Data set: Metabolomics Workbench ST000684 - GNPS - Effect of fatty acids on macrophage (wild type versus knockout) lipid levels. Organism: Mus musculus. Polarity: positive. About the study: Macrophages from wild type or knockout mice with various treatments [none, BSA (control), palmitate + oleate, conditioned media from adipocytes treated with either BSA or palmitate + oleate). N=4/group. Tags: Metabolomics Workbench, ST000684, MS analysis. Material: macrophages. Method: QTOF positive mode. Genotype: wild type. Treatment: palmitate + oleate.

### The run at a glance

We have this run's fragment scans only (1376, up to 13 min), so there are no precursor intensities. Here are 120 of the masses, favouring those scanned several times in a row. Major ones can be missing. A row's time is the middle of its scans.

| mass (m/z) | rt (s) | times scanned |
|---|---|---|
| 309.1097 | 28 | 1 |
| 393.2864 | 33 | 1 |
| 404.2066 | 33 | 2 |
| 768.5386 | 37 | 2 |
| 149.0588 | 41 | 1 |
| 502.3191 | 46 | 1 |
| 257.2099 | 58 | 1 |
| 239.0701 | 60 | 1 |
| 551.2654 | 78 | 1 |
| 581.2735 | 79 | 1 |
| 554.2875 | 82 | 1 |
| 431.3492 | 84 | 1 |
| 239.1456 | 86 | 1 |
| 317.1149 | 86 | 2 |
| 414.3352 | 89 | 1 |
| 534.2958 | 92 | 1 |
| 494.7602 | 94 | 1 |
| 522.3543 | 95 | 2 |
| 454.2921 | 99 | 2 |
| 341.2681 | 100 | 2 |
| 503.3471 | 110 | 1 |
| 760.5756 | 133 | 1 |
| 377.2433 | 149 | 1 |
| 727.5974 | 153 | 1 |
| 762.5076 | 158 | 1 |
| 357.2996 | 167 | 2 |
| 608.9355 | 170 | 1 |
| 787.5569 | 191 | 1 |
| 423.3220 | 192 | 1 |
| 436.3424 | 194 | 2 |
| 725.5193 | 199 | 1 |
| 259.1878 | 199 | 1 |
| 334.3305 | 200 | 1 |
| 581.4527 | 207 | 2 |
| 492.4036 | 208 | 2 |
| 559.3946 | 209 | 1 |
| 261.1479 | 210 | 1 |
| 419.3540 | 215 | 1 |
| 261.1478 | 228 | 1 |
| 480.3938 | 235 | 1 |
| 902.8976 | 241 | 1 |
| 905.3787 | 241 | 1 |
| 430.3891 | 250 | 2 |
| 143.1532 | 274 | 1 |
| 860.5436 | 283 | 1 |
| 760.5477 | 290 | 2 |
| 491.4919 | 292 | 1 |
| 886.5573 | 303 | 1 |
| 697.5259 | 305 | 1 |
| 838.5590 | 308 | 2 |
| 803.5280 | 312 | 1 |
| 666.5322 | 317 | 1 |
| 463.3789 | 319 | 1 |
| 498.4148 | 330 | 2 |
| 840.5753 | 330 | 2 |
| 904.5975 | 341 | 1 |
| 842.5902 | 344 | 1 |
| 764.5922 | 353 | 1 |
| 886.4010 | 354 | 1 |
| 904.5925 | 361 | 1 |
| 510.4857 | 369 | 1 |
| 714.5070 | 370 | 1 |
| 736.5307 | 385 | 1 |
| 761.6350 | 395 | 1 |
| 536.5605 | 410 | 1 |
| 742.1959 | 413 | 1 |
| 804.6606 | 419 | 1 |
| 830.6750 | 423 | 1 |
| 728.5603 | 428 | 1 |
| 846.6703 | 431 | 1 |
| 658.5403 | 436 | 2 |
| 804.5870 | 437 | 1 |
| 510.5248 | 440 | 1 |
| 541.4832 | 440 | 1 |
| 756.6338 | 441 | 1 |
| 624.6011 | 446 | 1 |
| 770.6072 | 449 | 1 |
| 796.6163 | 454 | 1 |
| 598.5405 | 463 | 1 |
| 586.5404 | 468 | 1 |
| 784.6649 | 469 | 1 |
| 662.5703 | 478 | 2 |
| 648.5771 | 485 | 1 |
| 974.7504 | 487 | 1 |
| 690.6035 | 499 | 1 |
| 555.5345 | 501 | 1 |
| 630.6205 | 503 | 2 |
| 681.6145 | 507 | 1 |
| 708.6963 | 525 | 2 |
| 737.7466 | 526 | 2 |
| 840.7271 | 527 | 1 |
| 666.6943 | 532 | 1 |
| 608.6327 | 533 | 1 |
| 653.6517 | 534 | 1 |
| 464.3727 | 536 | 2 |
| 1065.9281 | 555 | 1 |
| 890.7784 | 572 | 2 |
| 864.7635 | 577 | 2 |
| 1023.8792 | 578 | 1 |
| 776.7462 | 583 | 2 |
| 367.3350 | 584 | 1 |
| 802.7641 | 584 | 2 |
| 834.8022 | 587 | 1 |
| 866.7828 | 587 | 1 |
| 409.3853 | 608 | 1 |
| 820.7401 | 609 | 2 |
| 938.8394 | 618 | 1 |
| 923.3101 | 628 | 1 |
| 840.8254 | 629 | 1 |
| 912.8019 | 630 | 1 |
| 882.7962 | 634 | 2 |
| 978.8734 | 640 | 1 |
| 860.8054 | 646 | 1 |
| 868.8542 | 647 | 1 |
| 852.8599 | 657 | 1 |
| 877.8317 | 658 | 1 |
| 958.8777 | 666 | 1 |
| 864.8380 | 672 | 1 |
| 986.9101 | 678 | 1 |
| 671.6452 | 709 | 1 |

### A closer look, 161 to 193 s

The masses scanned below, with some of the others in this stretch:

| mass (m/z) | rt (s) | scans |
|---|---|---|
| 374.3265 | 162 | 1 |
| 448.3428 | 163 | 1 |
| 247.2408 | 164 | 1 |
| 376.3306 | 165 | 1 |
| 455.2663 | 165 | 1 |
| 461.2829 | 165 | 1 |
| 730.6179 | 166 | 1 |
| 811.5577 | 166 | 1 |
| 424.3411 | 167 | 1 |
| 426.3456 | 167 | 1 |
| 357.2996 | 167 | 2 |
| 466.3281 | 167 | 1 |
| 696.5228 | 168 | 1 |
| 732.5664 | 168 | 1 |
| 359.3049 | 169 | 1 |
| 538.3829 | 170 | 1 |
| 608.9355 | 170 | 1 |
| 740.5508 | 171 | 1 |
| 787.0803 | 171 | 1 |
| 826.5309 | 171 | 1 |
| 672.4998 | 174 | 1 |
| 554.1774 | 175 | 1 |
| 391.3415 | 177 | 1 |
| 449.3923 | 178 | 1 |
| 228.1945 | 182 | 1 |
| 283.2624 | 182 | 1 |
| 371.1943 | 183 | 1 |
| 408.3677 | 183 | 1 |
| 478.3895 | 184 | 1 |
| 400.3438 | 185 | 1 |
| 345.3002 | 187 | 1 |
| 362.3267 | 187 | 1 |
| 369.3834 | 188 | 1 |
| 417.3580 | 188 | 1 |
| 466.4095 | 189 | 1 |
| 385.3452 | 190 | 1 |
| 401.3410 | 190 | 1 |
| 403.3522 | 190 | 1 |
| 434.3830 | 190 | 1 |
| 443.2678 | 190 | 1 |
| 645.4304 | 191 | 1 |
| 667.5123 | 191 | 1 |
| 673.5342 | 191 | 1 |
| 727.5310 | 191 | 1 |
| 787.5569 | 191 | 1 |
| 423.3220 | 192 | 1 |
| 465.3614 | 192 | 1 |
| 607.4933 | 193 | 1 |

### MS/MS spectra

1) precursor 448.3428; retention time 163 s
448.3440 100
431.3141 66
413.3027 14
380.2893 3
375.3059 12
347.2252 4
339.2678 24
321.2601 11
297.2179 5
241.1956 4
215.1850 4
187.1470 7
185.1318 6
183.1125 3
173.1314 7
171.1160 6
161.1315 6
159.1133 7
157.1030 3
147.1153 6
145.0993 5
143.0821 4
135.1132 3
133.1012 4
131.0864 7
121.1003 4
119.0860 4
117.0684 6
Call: Probably MG 24:6, C27H42O4, as [M+NH4]+. Confidence 0.71.
Peak formulas, by exact mass:
  119.0860 C9H11+
  121.1003 C9H13+
  133.1012 C10H13+
  161.1315 C12H17+
  171.1160 C13H15+
  173.1314 C13H17+
  185.1318 C14H17+
  187.1470 C14H19+
  241.1956 C18H25+
  339.2678 C24H35O+
  413.3027 C27H41O3+ (loss of H2O + NH3)
  431.3141 C27H43O4+ (loss of NH3)
  448.3440 C27H46NO4+ precursor

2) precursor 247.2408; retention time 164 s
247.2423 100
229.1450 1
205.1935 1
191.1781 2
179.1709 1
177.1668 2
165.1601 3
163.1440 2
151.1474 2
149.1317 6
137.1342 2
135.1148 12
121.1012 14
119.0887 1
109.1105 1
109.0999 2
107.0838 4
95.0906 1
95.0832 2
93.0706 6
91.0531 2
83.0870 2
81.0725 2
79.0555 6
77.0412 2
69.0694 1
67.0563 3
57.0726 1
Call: Composition C18H31+; not identified further. May be an in-source fragment.

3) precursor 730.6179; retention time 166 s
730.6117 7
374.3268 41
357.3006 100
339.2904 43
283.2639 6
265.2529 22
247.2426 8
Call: Probably MG 18:1, C21H40O4, as [2M+NH4]+. This ion alone may not settle the call. Confidence 0.75.
Peak formulas, by exact mass:
  247.2426 C18H31+
  265.2529 C18H33O+
  283.2639 C18H35O2+
  339.2904 C21H39O3+
  357.3006 C21H41O4+
  374.3268 C21H44NO4+
  730.6117 C42H84NO8+ precursor

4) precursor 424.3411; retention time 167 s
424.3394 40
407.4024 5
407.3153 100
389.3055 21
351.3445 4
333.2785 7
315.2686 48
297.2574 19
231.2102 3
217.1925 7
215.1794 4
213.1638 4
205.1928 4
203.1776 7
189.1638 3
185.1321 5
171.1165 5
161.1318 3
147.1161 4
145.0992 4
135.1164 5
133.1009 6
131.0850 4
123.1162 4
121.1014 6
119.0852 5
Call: C25H46NO4+; most likely C25H42O4 as [M+NH4]+. No structure assigned. Confidence 0.97.
Peak formulas, by exact mass:
  119.0852 C9H11+
  121.1014 C9H13+
  133.1009 C10H13+
  135.1164 C10H15+
  171.1165 C13H15+
  185.1321 C14H17+
  203.1776 C15H23+
  297.2574 C22H33+
  315.2686 C22H35O+
  333.2785 C22H37O2+ (loss of C3H9NO2)
  389.3055 C25H41O3+ (loss of H2O + NH3)
  407.3153 C25H43O4+ (loss of NH3)
  424.3394 C25H46NO4+ precursor

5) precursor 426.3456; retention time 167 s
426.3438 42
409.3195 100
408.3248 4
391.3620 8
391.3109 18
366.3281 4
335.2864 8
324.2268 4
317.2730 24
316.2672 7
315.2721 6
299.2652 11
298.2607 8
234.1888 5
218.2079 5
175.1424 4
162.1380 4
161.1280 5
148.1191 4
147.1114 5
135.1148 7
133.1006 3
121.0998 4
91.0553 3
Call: Losses from the precursor: NH3 to 409.3195. Tentative formulas, best first: C27H44N3O+ 0.45.

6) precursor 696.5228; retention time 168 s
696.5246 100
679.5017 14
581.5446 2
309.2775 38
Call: Tentatively CCCCCCCCC=CCCCCCCCC(=O)OCCOCCOCCOCCOCCOCCOCCOCCOCCO or a related isomer (C36H70O11, [M+NH4]+). Confidence 0.59.
Peak formulas, by exact mass:
  309.2775 C20H37O2+
  679.5017 C36H71O11+ (loss of NH3)
  696.5246 C36H74NO11+ precursor

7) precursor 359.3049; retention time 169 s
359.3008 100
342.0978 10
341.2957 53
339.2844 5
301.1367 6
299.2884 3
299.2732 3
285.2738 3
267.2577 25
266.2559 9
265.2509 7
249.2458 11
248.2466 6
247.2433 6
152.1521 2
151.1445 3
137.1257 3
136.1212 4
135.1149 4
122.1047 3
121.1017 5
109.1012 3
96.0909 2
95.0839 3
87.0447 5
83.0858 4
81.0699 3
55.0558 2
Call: Low-mass fragments fit 121.1017 C9H13+, 109.1012 C8H13+, 87.0447 C4H7O2+, 83.0858 C6H11+, 81.0699 C6H9+.

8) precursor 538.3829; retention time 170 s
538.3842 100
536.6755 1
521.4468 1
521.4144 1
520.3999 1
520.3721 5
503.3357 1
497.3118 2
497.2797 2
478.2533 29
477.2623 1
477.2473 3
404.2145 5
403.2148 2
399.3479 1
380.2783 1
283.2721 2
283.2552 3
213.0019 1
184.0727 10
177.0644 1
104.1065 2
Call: Composition C27H57NO7P+; not identified further.

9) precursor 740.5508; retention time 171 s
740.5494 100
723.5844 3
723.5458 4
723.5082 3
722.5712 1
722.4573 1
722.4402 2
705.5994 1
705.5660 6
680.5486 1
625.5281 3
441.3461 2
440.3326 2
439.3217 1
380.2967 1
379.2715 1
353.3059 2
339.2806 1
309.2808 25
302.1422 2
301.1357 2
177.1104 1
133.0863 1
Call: Composition C38H78NO12+; not identified further. A better scan would help confirm this.

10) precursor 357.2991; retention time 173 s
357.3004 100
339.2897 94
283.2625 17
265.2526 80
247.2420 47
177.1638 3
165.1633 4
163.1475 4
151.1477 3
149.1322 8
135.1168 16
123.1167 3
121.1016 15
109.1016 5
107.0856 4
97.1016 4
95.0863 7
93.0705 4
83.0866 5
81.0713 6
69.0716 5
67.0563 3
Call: Elutes with scan 3, and the two masses fit one molecule, C21H40O4, as [2M+NH4]+ there and [M+H]+ here. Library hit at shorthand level: MG 18:1 | C21H40O4 | [M+H]+. Belongs to monoacylglycerol.
Peak formulas, by exact mass:
  93.0705 C7H9+
  95.0863 C7H11+
  97.1016 C7H13+
  107.0856 C8H11+
  109.1016 C8H13+
  121.1016 C9H13+
  123.1167 C9H15+
  135.1168 C10H15+
  149.1322 C11H17+
  151.1477 C11H19+
  163.1475 C12H19+
  165.1633 C12H21+
  177.1638 C13H21+
  247.2420 C18H31+
  265.2526 C18H33O+ (loss of C3H8O3)
  283.2625 C18H35O2+ (loss of C3H6O2)
  339.2897 C21H39O3+ (loss of H2O)
  357.3004 C21H41O4+ precursor

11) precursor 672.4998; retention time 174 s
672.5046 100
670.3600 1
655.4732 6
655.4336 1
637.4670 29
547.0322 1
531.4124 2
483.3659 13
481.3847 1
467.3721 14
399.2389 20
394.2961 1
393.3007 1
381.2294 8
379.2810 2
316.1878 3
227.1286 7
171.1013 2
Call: Ion formula probably C37H70NO9+.
Peak formulas, by exact mass:
  171.1013 C9H15O3+
  227.1286 C12H19O4+
  379.2810 C23H39O4+
  399.2389 C21H35O7+
  467.3721 C28H51O5+
  483.3659 C28H51O6+
  637.4670 C37H65O8+ (loss of H2O + NH3)
  655.4732 C37H67O9+ (loss of NH3)
  672.5046 C37H70NO9+ precursor

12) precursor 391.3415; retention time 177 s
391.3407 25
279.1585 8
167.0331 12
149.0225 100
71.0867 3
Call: Ion formula probably C22H47O5+. The call may need more than this one scan.

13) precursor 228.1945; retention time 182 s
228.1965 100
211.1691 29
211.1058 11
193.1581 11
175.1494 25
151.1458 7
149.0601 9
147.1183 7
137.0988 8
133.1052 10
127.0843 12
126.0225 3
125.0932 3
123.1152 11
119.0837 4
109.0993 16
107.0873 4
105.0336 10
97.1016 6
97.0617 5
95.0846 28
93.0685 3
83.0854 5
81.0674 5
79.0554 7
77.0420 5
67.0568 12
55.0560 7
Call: Composition C13H26NO2+; not identified further. A better scan would help confirm this.

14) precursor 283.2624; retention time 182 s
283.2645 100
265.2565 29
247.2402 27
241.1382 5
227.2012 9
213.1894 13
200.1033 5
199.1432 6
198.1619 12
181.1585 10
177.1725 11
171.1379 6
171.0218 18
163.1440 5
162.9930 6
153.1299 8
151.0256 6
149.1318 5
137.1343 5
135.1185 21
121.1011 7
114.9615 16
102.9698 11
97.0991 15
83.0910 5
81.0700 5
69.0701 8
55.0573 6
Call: Losses from the precursor: 2 H2O to 247.2402. Low-mass fragments fit 81.0700 C6H9+, 69.0701 C5H9+.

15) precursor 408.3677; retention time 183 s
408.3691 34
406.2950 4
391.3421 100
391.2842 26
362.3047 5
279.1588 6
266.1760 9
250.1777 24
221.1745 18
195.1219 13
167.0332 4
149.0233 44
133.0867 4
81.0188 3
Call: Ion formula probably C22H50NO5+. Confidence 0.66.
Ranked candidates for C22H46O5 [M+NH4]+:
  2-[2-[2-(2-tetradecoxyethoxy)ethoxy]ethoxy]ethanol, CCCCCCCCCCCCCCOCCOCCOCCOCCO, p=0.21
  CC(C)CCCC(C)CCCC(C)CCCOCC(O)COCC(O)CO, p=0.14
  3-(3-hexadecoxy-2-hydroxypropoxy)propane-1,2-diol, CCCCCCCCCCCCCCCCOCC(O)COCC(O)CO, p=0.03
  something else, p=0.62
Peak formulas, by exact mass:
  195.1219 C8H19O5+
  221.1745 C11H25O4+
  391.3421 C22H47O5+ (loss of NH3)
  408.3691 C22H50NO5+ precursor

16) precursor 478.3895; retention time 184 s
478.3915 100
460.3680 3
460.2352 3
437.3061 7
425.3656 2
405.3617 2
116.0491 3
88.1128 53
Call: Composition C29H52NO4+; not identified further. A better scan would help confirm this. Confidence 0.91.
Peak formulas, by exact mass:
  88.1128 C5H14N+
  116.0491 C8H6N+
  478.3915 C29H52NO4+ precursor

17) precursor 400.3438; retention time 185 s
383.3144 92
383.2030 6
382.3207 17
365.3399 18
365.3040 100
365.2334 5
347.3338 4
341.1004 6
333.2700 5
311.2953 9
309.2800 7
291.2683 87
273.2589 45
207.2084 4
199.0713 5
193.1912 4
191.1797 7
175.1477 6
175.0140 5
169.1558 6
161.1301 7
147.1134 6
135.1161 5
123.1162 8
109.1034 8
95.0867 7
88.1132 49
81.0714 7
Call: C23H46NO4+; most likely C23H42O4 as [M+NH4]+. No structure assigned. Confidence 0.96.
Peak formulas, by exact mass:
  123.1162 C9H15+
  135.1161 C10H15+
  175.1477 C13H19+
  191.1797 C14H23+
  273.2589 C20H33+
  291.2683 C20H35O+
  309.2800 C20H37O2+ (loss of C3H9NO2)
  311.2953 C20H39O2+ (loss of C3H7NO2)
  365.3040 C23H41O3+ (loss of H2O + NH3)
  383.3144 C23H43O4+ (loss of NH3)

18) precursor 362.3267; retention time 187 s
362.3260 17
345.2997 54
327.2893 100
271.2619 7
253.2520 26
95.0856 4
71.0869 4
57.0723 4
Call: Probably MG 17:0, C20H40O4, as [M+NH4]+. Confidence 0.83.
Peak formulas, by exact mass:
  253.2520 C17H33O+
  271.2619 C17H35O2+ (loss of C3H9NO2)
  327.2893 C20H39O3+ (loss of H2O + NH3)
  345.2997 C20H41O4+ (loss of NH3)
  362.3260 C20H44NO4+ precursor

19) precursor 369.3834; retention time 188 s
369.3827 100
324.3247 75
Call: C23H49N2O+; most likely C23H48N2O as [M+H]+. No structure assigned. A better scan would help confirm this. Confidence 0.72.
Ranked candidates for C23H48N2O [M+H]+:
  Stearamidopropyl dimethylamine, CCCCCCCCCCCCCCCCCC(=O)NCCCN(C)C, p=0.35
  N-[3-(dimethylamino)propyl]-16-methylheptadecanamide, CC(C)CCCCCCCCCCCCCCC(=O)NCCCN(C)C, p=0.21
  N-[1-(dimethylamino)propan-2-yl]octadecanamide, CCCCCCCCCCCCCCCCCC(=O)NC(C)CN(C)C, p=0.06
  something else, p=0.38
Peak formulas, by exact mass:
  324.3247 C21H42NO+ (loss of C2H7N)
  369.3827 C23H49N2O+ precursor

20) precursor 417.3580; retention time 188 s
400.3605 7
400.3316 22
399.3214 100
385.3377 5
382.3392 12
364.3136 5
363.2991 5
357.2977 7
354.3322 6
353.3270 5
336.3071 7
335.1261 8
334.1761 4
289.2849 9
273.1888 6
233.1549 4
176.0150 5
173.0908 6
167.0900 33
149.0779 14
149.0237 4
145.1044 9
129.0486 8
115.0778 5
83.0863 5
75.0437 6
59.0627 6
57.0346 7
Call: Losses from the precursor: NH3 to 400.3316. Low-mass fragments fit 83.0863 C6H11+, 75.0437 C3H7O2+.

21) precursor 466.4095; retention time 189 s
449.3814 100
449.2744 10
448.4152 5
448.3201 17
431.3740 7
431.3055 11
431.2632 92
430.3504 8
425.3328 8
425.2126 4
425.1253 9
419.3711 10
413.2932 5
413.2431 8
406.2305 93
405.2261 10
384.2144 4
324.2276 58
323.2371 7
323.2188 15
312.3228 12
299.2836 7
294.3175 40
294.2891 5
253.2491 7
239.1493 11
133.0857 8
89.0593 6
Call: Composition C25H56NO6+; not identified further. A better scan would help confirm this.

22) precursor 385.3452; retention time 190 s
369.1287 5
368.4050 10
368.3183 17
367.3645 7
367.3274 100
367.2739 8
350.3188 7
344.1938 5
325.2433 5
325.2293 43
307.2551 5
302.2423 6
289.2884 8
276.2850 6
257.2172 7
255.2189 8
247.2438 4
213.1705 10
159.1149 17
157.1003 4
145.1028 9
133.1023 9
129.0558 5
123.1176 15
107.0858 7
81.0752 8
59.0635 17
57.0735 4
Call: Losses from the precursor: NH3 to 368.3183. Low-mass fragments fit 123.1176 C9H15+, 107.0858 C8H11+.

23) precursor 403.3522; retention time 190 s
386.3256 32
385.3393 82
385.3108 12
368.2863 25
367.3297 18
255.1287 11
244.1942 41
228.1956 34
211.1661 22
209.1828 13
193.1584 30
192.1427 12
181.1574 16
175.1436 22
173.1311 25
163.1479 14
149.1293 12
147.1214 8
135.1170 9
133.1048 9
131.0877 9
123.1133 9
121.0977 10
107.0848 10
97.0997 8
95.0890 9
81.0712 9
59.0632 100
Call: Losses from the precursor: NH3 to 386.3256, H2O to 385.3393, 2 H2O to 367.3297. Low-mass fragments fit 163.1479 C12H19+, 135.1170 C10H15+, 107.0848 C8H11+.

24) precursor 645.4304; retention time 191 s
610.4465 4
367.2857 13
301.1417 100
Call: Tentative formulas, best first: C38H62O6P+ 0.10.

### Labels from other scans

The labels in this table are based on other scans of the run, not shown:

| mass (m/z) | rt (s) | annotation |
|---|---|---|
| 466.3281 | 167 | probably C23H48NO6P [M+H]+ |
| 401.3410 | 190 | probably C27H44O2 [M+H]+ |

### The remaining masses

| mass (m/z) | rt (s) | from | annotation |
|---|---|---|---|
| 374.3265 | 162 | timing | probably [M+NH4]+ of the molecule that gives 357.2996 (putatively MG 18:1) |
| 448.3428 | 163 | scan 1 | likely MG 24:6, C27H42O4 [M+NH4]+ |
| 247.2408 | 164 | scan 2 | probably C18H31+ |
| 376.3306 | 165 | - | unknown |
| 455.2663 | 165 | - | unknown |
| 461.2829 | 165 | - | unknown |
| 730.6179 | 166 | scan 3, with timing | probably [2M+NH4]+ of the molecule that gives 357.2996 (putatively MG 18:1) |
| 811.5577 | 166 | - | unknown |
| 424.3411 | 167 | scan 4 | probably C25H42O4 [M+NH4]+ |
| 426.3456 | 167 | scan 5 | unknown |
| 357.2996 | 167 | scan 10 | putatively MG 18:1, C21H40O4 [M+H]+ |
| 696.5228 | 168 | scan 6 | tentatively CCCCCCCCC=CCCCCCCCC(=O)OCCOCCOCCOCCOCCOCCOCCOCCOCCO or an isomer, C36H70O11 [M+NH4]+, usually a lab contaminant |
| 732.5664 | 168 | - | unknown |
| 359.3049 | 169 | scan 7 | unknown |
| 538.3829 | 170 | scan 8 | probably C27H57NO7P+ |
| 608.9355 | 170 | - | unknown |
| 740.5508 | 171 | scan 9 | probably C38H78NO12+ |
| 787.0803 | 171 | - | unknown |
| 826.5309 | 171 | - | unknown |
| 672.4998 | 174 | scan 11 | tentatively C37H70NO9+ |
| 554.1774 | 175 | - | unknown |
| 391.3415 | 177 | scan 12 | tentatively C22H47O5+ |
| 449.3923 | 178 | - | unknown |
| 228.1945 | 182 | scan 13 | probably C13H26NO2+ |
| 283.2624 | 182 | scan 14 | unknown |
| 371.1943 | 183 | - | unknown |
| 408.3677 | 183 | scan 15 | tentatively C22H50NO5+ |
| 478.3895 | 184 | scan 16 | probably C29H52NO4+ |
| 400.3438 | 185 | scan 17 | probably C23H42O4 [M+NH4]+ |
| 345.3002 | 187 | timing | probably [M+H]+ of the molecule that gives 362.3267 (likely MG 17:0) |
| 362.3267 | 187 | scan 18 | likely MG 17:0, C20H40O4 [M+NH4]+ |
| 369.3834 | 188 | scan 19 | probably C23H48N2O [M+H]+ |
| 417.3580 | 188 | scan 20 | unknown |
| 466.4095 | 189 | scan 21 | probably C25H56NO6+ |
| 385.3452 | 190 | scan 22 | unknown |
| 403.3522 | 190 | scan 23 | unknown |
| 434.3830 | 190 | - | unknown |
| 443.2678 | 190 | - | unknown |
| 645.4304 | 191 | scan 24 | unknown |
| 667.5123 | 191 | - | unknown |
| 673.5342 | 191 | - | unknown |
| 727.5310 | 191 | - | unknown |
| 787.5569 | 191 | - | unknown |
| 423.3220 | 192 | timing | probably [M+Na]+ of the molecule that gives 401.3410 (C27H44O2) |
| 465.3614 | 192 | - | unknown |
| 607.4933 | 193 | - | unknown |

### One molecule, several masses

- At 167 s, 3 masses probably come from one molecule, putatively MG 18:1 (C21H40O4): 357.2996 [M+H]+, 374.3265 [M+NH4]+ and 730.6179 [2M+NH4]+.
- At 187 s, 2 masses probably come from one molecule, likely MG 17:0 (C20H40O4): 362.3267 [M+NH4]+ and 345.3002 [M+H]+.
- At 190 s, 2 masses probably come from one molecule, C27H44O2: 401.3410 [M+H]+ and 423.3220 [M+Na]+.